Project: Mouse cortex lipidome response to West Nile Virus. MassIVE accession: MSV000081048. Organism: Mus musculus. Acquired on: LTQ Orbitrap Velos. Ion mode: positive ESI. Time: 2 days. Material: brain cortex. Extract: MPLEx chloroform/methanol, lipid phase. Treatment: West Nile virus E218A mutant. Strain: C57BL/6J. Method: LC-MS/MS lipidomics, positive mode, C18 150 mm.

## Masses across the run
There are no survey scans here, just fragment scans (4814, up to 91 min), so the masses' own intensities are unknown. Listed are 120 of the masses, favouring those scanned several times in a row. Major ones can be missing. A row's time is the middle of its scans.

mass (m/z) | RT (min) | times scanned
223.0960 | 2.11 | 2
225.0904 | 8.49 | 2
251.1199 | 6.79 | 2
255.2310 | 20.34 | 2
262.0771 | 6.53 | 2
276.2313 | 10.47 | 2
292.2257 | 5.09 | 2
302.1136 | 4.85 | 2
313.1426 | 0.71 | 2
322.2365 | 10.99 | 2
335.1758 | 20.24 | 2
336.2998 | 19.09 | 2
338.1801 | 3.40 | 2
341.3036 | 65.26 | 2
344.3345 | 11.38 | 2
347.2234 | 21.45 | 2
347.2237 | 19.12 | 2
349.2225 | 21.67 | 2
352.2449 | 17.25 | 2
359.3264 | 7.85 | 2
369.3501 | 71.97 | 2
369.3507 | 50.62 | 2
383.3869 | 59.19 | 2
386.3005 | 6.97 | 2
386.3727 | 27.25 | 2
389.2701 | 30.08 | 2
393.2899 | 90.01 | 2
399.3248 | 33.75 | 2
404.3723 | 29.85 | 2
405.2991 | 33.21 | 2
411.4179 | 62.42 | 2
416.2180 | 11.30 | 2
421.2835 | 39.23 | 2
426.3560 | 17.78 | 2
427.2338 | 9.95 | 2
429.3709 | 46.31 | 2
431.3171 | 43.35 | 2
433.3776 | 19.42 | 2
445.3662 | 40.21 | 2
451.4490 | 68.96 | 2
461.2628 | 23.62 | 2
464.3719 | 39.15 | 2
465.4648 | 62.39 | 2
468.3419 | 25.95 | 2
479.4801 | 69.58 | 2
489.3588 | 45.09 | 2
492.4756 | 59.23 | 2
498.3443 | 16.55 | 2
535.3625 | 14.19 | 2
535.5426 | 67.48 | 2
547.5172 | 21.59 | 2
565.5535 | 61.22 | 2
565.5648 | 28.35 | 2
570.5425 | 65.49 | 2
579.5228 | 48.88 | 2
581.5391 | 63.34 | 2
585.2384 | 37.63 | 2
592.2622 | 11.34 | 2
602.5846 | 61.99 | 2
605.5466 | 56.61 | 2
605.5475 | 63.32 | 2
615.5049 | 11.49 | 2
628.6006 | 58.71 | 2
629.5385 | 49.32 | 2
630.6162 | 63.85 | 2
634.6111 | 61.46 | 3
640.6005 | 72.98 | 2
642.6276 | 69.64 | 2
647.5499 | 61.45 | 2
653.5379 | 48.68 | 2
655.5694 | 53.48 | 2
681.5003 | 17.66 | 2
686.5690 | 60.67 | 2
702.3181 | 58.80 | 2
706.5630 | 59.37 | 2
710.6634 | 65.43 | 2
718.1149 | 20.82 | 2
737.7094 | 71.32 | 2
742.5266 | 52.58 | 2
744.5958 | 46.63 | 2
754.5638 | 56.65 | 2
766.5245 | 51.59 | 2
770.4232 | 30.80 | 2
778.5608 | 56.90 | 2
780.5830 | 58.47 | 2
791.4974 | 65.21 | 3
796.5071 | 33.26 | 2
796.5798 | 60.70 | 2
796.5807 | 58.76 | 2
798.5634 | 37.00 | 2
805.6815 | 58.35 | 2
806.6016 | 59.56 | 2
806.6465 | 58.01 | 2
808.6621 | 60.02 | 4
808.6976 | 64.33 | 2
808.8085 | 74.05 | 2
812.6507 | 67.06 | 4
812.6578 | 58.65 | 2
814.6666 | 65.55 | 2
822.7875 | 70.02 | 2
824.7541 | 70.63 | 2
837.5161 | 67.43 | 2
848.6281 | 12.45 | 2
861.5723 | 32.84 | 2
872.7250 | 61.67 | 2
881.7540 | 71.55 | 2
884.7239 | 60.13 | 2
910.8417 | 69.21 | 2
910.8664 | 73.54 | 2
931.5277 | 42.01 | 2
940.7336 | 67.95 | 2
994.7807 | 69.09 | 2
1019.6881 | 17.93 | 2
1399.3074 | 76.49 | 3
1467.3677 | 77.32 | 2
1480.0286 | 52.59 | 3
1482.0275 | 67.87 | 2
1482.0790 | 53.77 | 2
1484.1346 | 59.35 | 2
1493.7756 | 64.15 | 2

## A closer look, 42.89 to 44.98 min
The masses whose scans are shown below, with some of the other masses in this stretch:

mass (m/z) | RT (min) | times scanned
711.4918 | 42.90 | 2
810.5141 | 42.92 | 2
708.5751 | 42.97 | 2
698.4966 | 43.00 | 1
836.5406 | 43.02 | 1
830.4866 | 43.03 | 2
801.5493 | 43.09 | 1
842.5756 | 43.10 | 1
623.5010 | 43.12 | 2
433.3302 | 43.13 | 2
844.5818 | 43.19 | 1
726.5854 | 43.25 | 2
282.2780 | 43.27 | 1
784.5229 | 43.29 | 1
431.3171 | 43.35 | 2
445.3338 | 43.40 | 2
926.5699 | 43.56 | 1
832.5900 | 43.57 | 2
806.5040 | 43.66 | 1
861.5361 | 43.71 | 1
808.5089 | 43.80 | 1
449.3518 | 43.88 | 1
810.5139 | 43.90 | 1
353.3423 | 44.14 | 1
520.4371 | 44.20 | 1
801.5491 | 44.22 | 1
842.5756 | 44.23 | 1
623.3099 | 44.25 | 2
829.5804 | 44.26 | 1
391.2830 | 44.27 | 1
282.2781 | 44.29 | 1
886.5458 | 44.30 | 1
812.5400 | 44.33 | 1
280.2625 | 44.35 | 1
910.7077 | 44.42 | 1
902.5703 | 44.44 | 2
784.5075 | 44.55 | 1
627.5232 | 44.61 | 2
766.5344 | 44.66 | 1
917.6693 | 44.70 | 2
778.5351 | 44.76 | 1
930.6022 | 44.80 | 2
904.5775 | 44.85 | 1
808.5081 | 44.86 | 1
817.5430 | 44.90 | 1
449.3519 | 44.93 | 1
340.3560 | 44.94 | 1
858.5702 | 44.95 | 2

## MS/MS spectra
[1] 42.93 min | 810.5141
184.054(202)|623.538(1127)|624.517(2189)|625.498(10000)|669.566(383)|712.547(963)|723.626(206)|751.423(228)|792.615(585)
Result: A weak lead: PS 38:6, C44H74NO10P, [M+H]+. What was isolated is the M+2 isotope of that ion.

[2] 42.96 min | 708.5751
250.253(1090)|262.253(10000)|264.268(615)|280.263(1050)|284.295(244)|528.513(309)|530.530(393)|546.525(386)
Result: Probably HexCer 36:2;O2, C42H79NO8, as [M+H-H2O]+.
Peak assignments:
- 250.253 C17H32N+
- 262.253 C18H32N+
- 264.268 C18H34N+
- 280.263 C18H34NO+

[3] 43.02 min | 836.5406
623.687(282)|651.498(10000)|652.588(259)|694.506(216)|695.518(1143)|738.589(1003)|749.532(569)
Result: Tentative composition C46H79NO10P+. Another ion of the same compound would help confirm this.

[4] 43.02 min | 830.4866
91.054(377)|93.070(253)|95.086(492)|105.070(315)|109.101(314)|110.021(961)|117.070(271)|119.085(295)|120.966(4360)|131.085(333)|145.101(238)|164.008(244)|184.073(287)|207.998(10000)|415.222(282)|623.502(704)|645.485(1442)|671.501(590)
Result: Ion C44H74NNaO10P+, likely [M+Na]+ of C44H74NO10P; structure open. Likely class: Glycerophospholipids.
Peak assignments:
- 95.086 C7H11+
- 110.021 C3H5NNaO2+
- 207.998 C3H8NNaO6P+

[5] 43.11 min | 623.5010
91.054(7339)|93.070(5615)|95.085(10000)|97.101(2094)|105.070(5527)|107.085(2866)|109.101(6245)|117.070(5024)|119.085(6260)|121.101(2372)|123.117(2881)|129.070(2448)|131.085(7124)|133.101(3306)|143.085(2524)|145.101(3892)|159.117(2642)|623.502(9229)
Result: Ion C41H67O4+, likely [M+H-H2O]+ of C41H68O5; structure open.
Peak assignments:
- 91.054 C7H7+
- 93.070 C7H9+
- 95.085 C7H11+
- 97.101 C7H13+
- 105.070 C8H9+
- 107.085 C8H11+
- 109.101 C8H13+
- 117.070 C9H9+
- 119.085 C9H11+
- 121.101 C9H13+
- 123.117 C9H15+
- 129.070 C10H9+
- 131.085 C10H11+
- 133.101 C10H13+
- 143.085 C11H11+
- 145.101 C11H13+
- 159.117 C12H15+
- 623.502 C41H67O4+ (precursor)

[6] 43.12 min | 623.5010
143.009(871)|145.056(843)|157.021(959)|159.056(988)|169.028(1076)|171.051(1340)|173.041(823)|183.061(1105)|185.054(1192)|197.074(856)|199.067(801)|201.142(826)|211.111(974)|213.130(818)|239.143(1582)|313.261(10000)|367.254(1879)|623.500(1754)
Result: Composition C41H67O4+; not identified further. A better scan would help confirm this. Some main peaks are unassigned, so the spectrum may be mixed.

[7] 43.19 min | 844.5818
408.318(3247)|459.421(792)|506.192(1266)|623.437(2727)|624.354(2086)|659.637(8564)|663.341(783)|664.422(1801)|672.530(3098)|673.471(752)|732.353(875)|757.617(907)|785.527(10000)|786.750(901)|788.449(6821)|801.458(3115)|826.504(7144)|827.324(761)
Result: Tentative composition C49H83NO8P+. A better scan would help confirm this. Some main peaks are unassigned, so the spectrum may be mixed.

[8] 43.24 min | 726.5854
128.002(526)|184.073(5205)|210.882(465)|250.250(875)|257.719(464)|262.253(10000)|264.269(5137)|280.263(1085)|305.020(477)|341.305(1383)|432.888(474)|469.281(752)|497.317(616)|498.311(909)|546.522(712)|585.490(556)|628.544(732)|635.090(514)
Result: Lipid: HexCer 36:2;O2 (C42H79NO8, [M+H]+).
Peak assignments:
- 262.253 C18H32N+
- 264.269 C18H34N+
- 280.263 C18H34NO+
- 341.305 C21H41O3+
- 546.522 C36H68NO2+ (loss of C6H12O6)

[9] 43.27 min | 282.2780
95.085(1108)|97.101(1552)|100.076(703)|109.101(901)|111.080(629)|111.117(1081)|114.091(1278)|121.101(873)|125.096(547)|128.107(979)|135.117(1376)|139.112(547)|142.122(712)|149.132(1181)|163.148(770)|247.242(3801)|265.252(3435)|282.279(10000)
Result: A weak lead: FA 18:1 amide, C18H35NO, [M+H]+.
Peak assignments:
- 95.085 C7H11+ (loss of C11H25NO)
- 97.101 C7H13+ (loss of C11H23NO)
- 100.076 C5H10NO+ (loss of C13H26)
- 109.101 C8H13+ (loss of C10H23NO)
- 111.080 C7H11O+ (loss of C11H25N)
- 111.117 C8H15+ (loss of C10H21NO)
- 114.091 C6H12NO+ (loss of C12H24)
- 121.101 C9H13+
- 125.096 C8H13O+ (loss of C10H23N)
- 128.107 C7H14NO+ (loss of C11H22)
- 135.117 C10H15+
- 139.112 C9H15O+ (loss of C9H21N)
- 142.122 C8H16NO+ (loss of C10H20)
- 149.132 C11H17+
- 247.242 C18H31+ (loss of H2O + NH3)
- 265.252 C18H33O+ (loss of NH3)
- 282.279 C18H36NO+ (precursor)

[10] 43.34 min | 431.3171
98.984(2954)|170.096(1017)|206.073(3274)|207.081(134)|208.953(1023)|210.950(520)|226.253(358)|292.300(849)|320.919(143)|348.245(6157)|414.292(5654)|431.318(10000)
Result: Formula candidates: C27H44ClN2+, score 0.32. Mass differences fit NH3 to 414.292. Low-mass fragments fit 170.096 C12H12N+.

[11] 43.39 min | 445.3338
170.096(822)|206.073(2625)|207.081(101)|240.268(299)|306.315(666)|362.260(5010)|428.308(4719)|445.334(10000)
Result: Formula candidates: C28H46ClN2+, score 0.25. Mass differences fit NH3 to 428.308. Low-mass fragments fit 170.096 C12H12N+.

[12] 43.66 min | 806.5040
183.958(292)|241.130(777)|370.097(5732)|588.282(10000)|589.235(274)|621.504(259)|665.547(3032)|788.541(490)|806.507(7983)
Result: Ion C48H69N3NaO6+, likely [M+Na]+ of C48H69N3O6; structure open. Likely class: Benzene and substituted derivatives. A better scan would help confirm this.
Peak assignments:
- 241.130 C13H18N2NaO+
- 806.507 C48H69N3NaO6+ (precursor)

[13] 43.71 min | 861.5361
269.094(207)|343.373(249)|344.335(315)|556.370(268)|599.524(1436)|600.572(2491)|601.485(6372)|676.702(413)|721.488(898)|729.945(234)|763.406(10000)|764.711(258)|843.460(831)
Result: Tentative composition C45H80O13P+. What was isolated is the M+2 isotope of that ion.

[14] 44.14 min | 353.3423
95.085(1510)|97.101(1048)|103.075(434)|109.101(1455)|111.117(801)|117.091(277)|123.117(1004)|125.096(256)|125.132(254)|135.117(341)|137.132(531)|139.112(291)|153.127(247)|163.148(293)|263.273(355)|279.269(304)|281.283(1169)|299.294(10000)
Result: Tentative composition C23H45O2+.
Peak assignments:
- 95.085 C7H11+
- 97.101 C7H13+
- 103.075 C5H11O2+
- 109.101 C8H13+
- 111.117 C8H15+
- 123.117 C9H15+
- 137.132 C10H17+
- 281.283 C19H37O+ (loss of C4H8O)
- 299.294 C19H39O2+ (loss of C4H6)

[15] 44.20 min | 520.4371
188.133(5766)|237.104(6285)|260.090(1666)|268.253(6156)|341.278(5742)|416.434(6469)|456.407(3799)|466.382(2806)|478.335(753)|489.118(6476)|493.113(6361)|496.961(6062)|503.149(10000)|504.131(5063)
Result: Tentative composition C32H58NO4+. A better scan would help confirm this.

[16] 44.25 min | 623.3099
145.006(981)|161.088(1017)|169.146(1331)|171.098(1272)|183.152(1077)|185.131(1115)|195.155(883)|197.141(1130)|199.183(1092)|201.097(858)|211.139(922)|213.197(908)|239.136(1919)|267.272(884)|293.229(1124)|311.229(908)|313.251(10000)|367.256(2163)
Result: Unassigned.

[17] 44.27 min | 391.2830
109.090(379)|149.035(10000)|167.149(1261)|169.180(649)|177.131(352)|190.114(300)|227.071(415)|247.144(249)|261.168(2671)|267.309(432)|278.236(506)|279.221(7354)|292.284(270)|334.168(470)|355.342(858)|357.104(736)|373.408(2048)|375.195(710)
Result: Tentative composition C24H39O4+. A better scan would help confirm this. Some main peaks are unassigned, so the spectrum may be mixed.

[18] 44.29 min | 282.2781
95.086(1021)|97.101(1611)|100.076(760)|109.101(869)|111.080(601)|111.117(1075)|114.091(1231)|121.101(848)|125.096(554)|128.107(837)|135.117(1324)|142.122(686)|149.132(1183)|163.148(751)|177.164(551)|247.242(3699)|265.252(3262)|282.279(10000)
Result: A weak lead: FA 18:1 amide, C18H35NO, [M+H]+.
Peak assignments:
- 95.086 C7H11+ (loss of C11H25NO)
- 97.101 C7H13+ (loss of C11H23NO)
- 100.076 C5H10NO+ (loss of C13H26)
- 109.101 C8H13+ (loss of C10H23NO)
- 111.080 C7H11O+ (loss of C11H25N)
- 111.117 C8H15+ (loss of C10H21NO)
- 114.091 C6H12NO+ (loss of C12H24)
- 121.101 C9H13+
- 125.096 C8H13O+ (loss of C10H23N)
- 128.107 C7H14NO+ (loss of C11H22)
- 135.117 C10H15+
- 142.122 C8H16NO+ (loss of C10H20)
- 149.132 C11H17+
- 247.242 C18H31+ (loss of H2O + NH3)
- 265.252 C18H33O+ (loss of NH3)
- 282.279 C18H36NO+ (precursor)

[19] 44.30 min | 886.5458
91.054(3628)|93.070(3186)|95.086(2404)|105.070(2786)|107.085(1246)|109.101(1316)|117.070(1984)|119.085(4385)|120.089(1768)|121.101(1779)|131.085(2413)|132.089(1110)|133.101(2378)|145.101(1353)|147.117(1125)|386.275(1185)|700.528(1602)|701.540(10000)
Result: Low-mass fragments fit 147.117 C11H15+, 145.101 C11H13+, 133.101 C10H13+, 131.085 C10H11+, 121.101 C9H13+, 119.085 C9H11+, 117.070 C9H9+, 109.101 C8H13+, 107.085 C8H11+, 105.070 C8H9+, 95.086 C7H11+, 93.070 C7H9+, 91.054 C7H7+. Possible markers: 91.054 (benzyl or tropylium).

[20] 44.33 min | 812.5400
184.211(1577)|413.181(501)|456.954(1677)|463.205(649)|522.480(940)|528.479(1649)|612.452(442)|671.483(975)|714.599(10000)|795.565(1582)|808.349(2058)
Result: Tentative composition C44H79NO10P+. Some main peaks are unassigned, so the spectrum may be mixed.

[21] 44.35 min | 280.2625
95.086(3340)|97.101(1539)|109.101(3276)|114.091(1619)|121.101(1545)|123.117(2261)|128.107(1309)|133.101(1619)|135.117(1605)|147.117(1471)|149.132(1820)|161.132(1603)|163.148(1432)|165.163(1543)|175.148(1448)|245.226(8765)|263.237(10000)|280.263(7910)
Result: Ion C18H34NO+, likely [M+H]+ of C18H33NO; structure open. Likely class: Fatty Acyls.
Peak assignments:
- 95.086 C7H11+ (loss of C11H23NO)
- 97.101 C7H13+ (loss of C11H21NO)
- 109.101 C8H13+ (loss of C10H21NO)
- 114.091 C6H12NO+ (loss of C12H22)
- 121.101 C9H13+ (loss of C9H21NO)
- 123.117 C9H15+ (loss of C9H19NO)
- 128.107 C7H14NO+ (loss of C11H20)
- 133.101 C10H13+
- 135.117 C10H15+ (loss of C8H19NO)
- 147.117 C11H15+
- 149.132 C11H17+ (loss of C7H17NO)
- 163.148 C12H19+ (loss of C6H15NO)
- 165.163 C12H21+ (loss of C6H13NO)
- 245.226 C18H29+ (loss of H2O + NH3)
- 263.237 C18H31O+ (loss of NH3)
- 280.263 C18H34NO+ (precursor)

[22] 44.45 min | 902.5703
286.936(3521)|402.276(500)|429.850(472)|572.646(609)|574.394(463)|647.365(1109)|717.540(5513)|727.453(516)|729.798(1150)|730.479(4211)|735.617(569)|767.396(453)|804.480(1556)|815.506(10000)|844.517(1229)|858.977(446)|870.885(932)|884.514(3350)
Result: Probably PI 38:5, C47H81O13P, as [M+NH4]+. Another ion of the same compound would help confirm this.
Peak assignments:
- 402.276 C21H41NO4P+
- 574.394 C30H56NO9+
- 717.540 C40H78O8P+ (loss of C7H7NO5)
- 727.453 C39H68O10P+ (loss of C8H17NO3)
- 730.479 C39H71O10P+•
- 804.480 C44H71NO10P+
- 815.506 C43H76O12P+ (loss of C4H9NO)

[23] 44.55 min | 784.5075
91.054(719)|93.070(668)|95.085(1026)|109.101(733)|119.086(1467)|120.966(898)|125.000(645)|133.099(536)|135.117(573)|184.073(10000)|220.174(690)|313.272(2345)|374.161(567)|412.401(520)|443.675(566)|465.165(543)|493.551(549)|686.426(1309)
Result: Probably PS 36:4, C42H74NO10P, as [M+H]+.
Peak assignments:
- 91.054 C7H7+
- 93.070 C7H9+
- 95.085 C7H11+
- 109.101 C8H13+
- 119.086 C9H11+
- 125.000 C2H6O4P+
- 135.117 C10H15+
- 184.073 C5H15NO4P+
- 313.272 C19H37O3+
- 374.161 C20H24NO6+
- 686.426 C40H63O7P+•

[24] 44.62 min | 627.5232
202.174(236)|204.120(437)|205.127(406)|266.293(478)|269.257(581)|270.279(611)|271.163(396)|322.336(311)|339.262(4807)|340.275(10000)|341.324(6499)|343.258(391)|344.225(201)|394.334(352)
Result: Tentative composition C41H69O4+. What was isolated is the M+2 isotope of that ion.

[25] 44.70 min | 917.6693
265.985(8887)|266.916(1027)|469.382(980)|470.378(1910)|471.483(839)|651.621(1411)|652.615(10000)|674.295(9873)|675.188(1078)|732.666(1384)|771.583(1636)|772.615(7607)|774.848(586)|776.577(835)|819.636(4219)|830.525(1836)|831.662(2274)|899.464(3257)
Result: Tentative composition C53H94N2O8P+.
Peak assignments:
- 819.636 C48H88N2O6P+ (loss of C5H6O2)

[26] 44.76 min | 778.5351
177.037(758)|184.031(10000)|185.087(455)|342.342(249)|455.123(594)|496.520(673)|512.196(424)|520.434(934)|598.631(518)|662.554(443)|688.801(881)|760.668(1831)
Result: Tentative composition C44H77NO8P+.
Peak assignments:
- 520.434 C32H58NO4+

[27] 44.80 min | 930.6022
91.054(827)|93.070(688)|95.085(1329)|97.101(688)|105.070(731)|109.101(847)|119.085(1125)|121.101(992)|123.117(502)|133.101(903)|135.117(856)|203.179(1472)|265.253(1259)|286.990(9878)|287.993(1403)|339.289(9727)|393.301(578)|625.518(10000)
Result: A weak lead: PI 40:5, C49H85O13P, [M+NH4]+.
Peak assignments:
- 91.054 C7H7+
- 93.070 C7H9+
- 95.085 C7H11+
- 97.101 C7H13+
- 105.070 C8H9+
- 109.101 C8H13+
- 119.085 C9H11+
- 121.101 C9H13+
- 123.117 C9H15+
- 133.101 C10H13+
- 135.117 C10H15+
- 203.179 C15H23+
- 265.253 C18H33O+
- 339.289 C21H39O3+
- 393.301 C24H41O4+

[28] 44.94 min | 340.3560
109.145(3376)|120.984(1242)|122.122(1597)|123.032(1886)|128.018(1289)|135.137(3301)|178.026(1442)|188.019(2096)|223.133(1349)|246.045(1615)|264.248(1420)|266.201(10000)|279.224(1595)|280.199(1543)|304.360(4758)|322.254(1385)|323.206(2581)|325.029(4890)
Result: Tentative composition C22H46NO+. A better scan would help confirm this. Some main peaks are unassigned, so the spectrum may be mixed.

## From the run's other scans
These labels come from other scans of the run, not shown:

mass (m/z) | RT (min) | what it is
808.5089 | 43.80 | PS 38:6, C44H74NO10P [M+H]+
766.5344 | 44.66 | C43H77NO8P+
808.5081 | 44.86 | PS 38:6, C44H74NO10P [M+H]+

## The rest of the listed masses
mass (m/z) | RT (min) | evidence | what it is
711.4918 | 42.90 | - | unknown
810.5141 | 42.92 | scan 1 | perhaps an isotope peak of C44H75NO10P+
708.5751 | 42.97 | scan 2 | likely HexCer 36:2;O2, C42H79NO8 [M+H-H2O]+
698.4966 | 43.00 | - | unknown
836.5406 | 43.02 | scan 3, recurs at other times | tentatively C46H79NO10P+ (perhaps background, or a peak's tail)
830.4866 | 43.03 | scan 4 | probably C44H74NO10P [M+Na]+
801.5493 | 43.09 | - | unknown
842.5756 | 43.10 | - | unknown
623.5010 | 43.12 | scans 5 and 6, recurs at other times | probably C41H68O5 [M+H-H2O]+ (perhaps background, or a peak's tail)
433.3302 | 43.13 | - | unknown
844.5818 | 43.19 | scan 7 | tentatively C49H83NO8P+ (the spectrum may be mixed)
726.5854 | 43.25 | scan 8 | HexCer 36:2;O2, C42H79NO8 [M+H]+
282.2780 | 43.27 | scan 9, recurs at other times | tentatively FA 18:1 amide, C18H35NO [M+H]+, usually a lab contaminant (perhaps background, or a peak's tail)
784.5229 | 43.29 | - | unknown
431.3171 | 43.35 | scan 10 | unknown
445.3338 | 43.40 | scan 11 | unknown
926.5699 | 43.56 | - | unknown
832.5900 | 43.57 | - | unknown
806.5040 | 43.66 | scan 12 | probably C48H69N3O6 [M+Na]+
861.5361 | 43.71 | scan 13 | perhaps an isotope peak of C45H80O13P+
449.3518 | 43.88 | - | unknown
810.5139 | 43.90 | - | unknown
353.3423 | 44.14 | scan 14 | tentatively C23H45O2+
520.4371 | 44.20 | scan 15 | tentatively C32H58NO4+
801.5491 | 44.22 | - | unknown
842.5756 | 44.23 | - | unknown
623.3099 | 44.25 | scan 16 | unknown
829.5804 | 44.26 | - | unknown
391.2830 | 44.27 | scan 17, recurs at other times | tentatively C24H39O4+ (the spectrum may be mixed) (perhaps background, or a peak's tail)
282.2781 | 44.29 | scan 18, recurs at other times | tentatively FA 18:1 amide, C18H35NO [M+H]+, usually a lab contaminant (perhaps background, or a peak's tail)
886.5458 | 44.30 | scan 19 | unknown
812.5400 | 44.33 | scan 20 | tentatively C44H79NO10P+ (the spectrum may be mixed)
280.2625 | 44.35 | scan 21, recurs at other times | probably C18H33NO [M+H]+ (perhaps background, or a peak's tail)
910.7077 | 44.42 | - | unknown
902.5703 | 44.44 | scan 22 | likely PI 38:5, C47H81O13P [M+NH4]+
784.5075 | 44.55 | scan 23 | likely PS 36:4, C42H74NO10P [M+H]+
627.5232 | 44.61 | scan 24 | perhaps an isotope peak of C41H69O4+
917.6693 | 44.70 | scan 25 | tentatively C53H94N2O8P+
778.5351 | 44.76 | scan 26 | tentatively C44H77NO8P+
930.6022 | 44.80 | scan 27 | tentatively PI 40:5, C49H85O13P [M+NH4]+
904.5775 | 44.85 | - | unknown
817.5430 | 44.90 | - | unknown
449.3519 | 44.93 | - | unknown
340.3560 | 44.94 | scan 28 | tentatively C22H46NO+ (the spectrum may be mixed)
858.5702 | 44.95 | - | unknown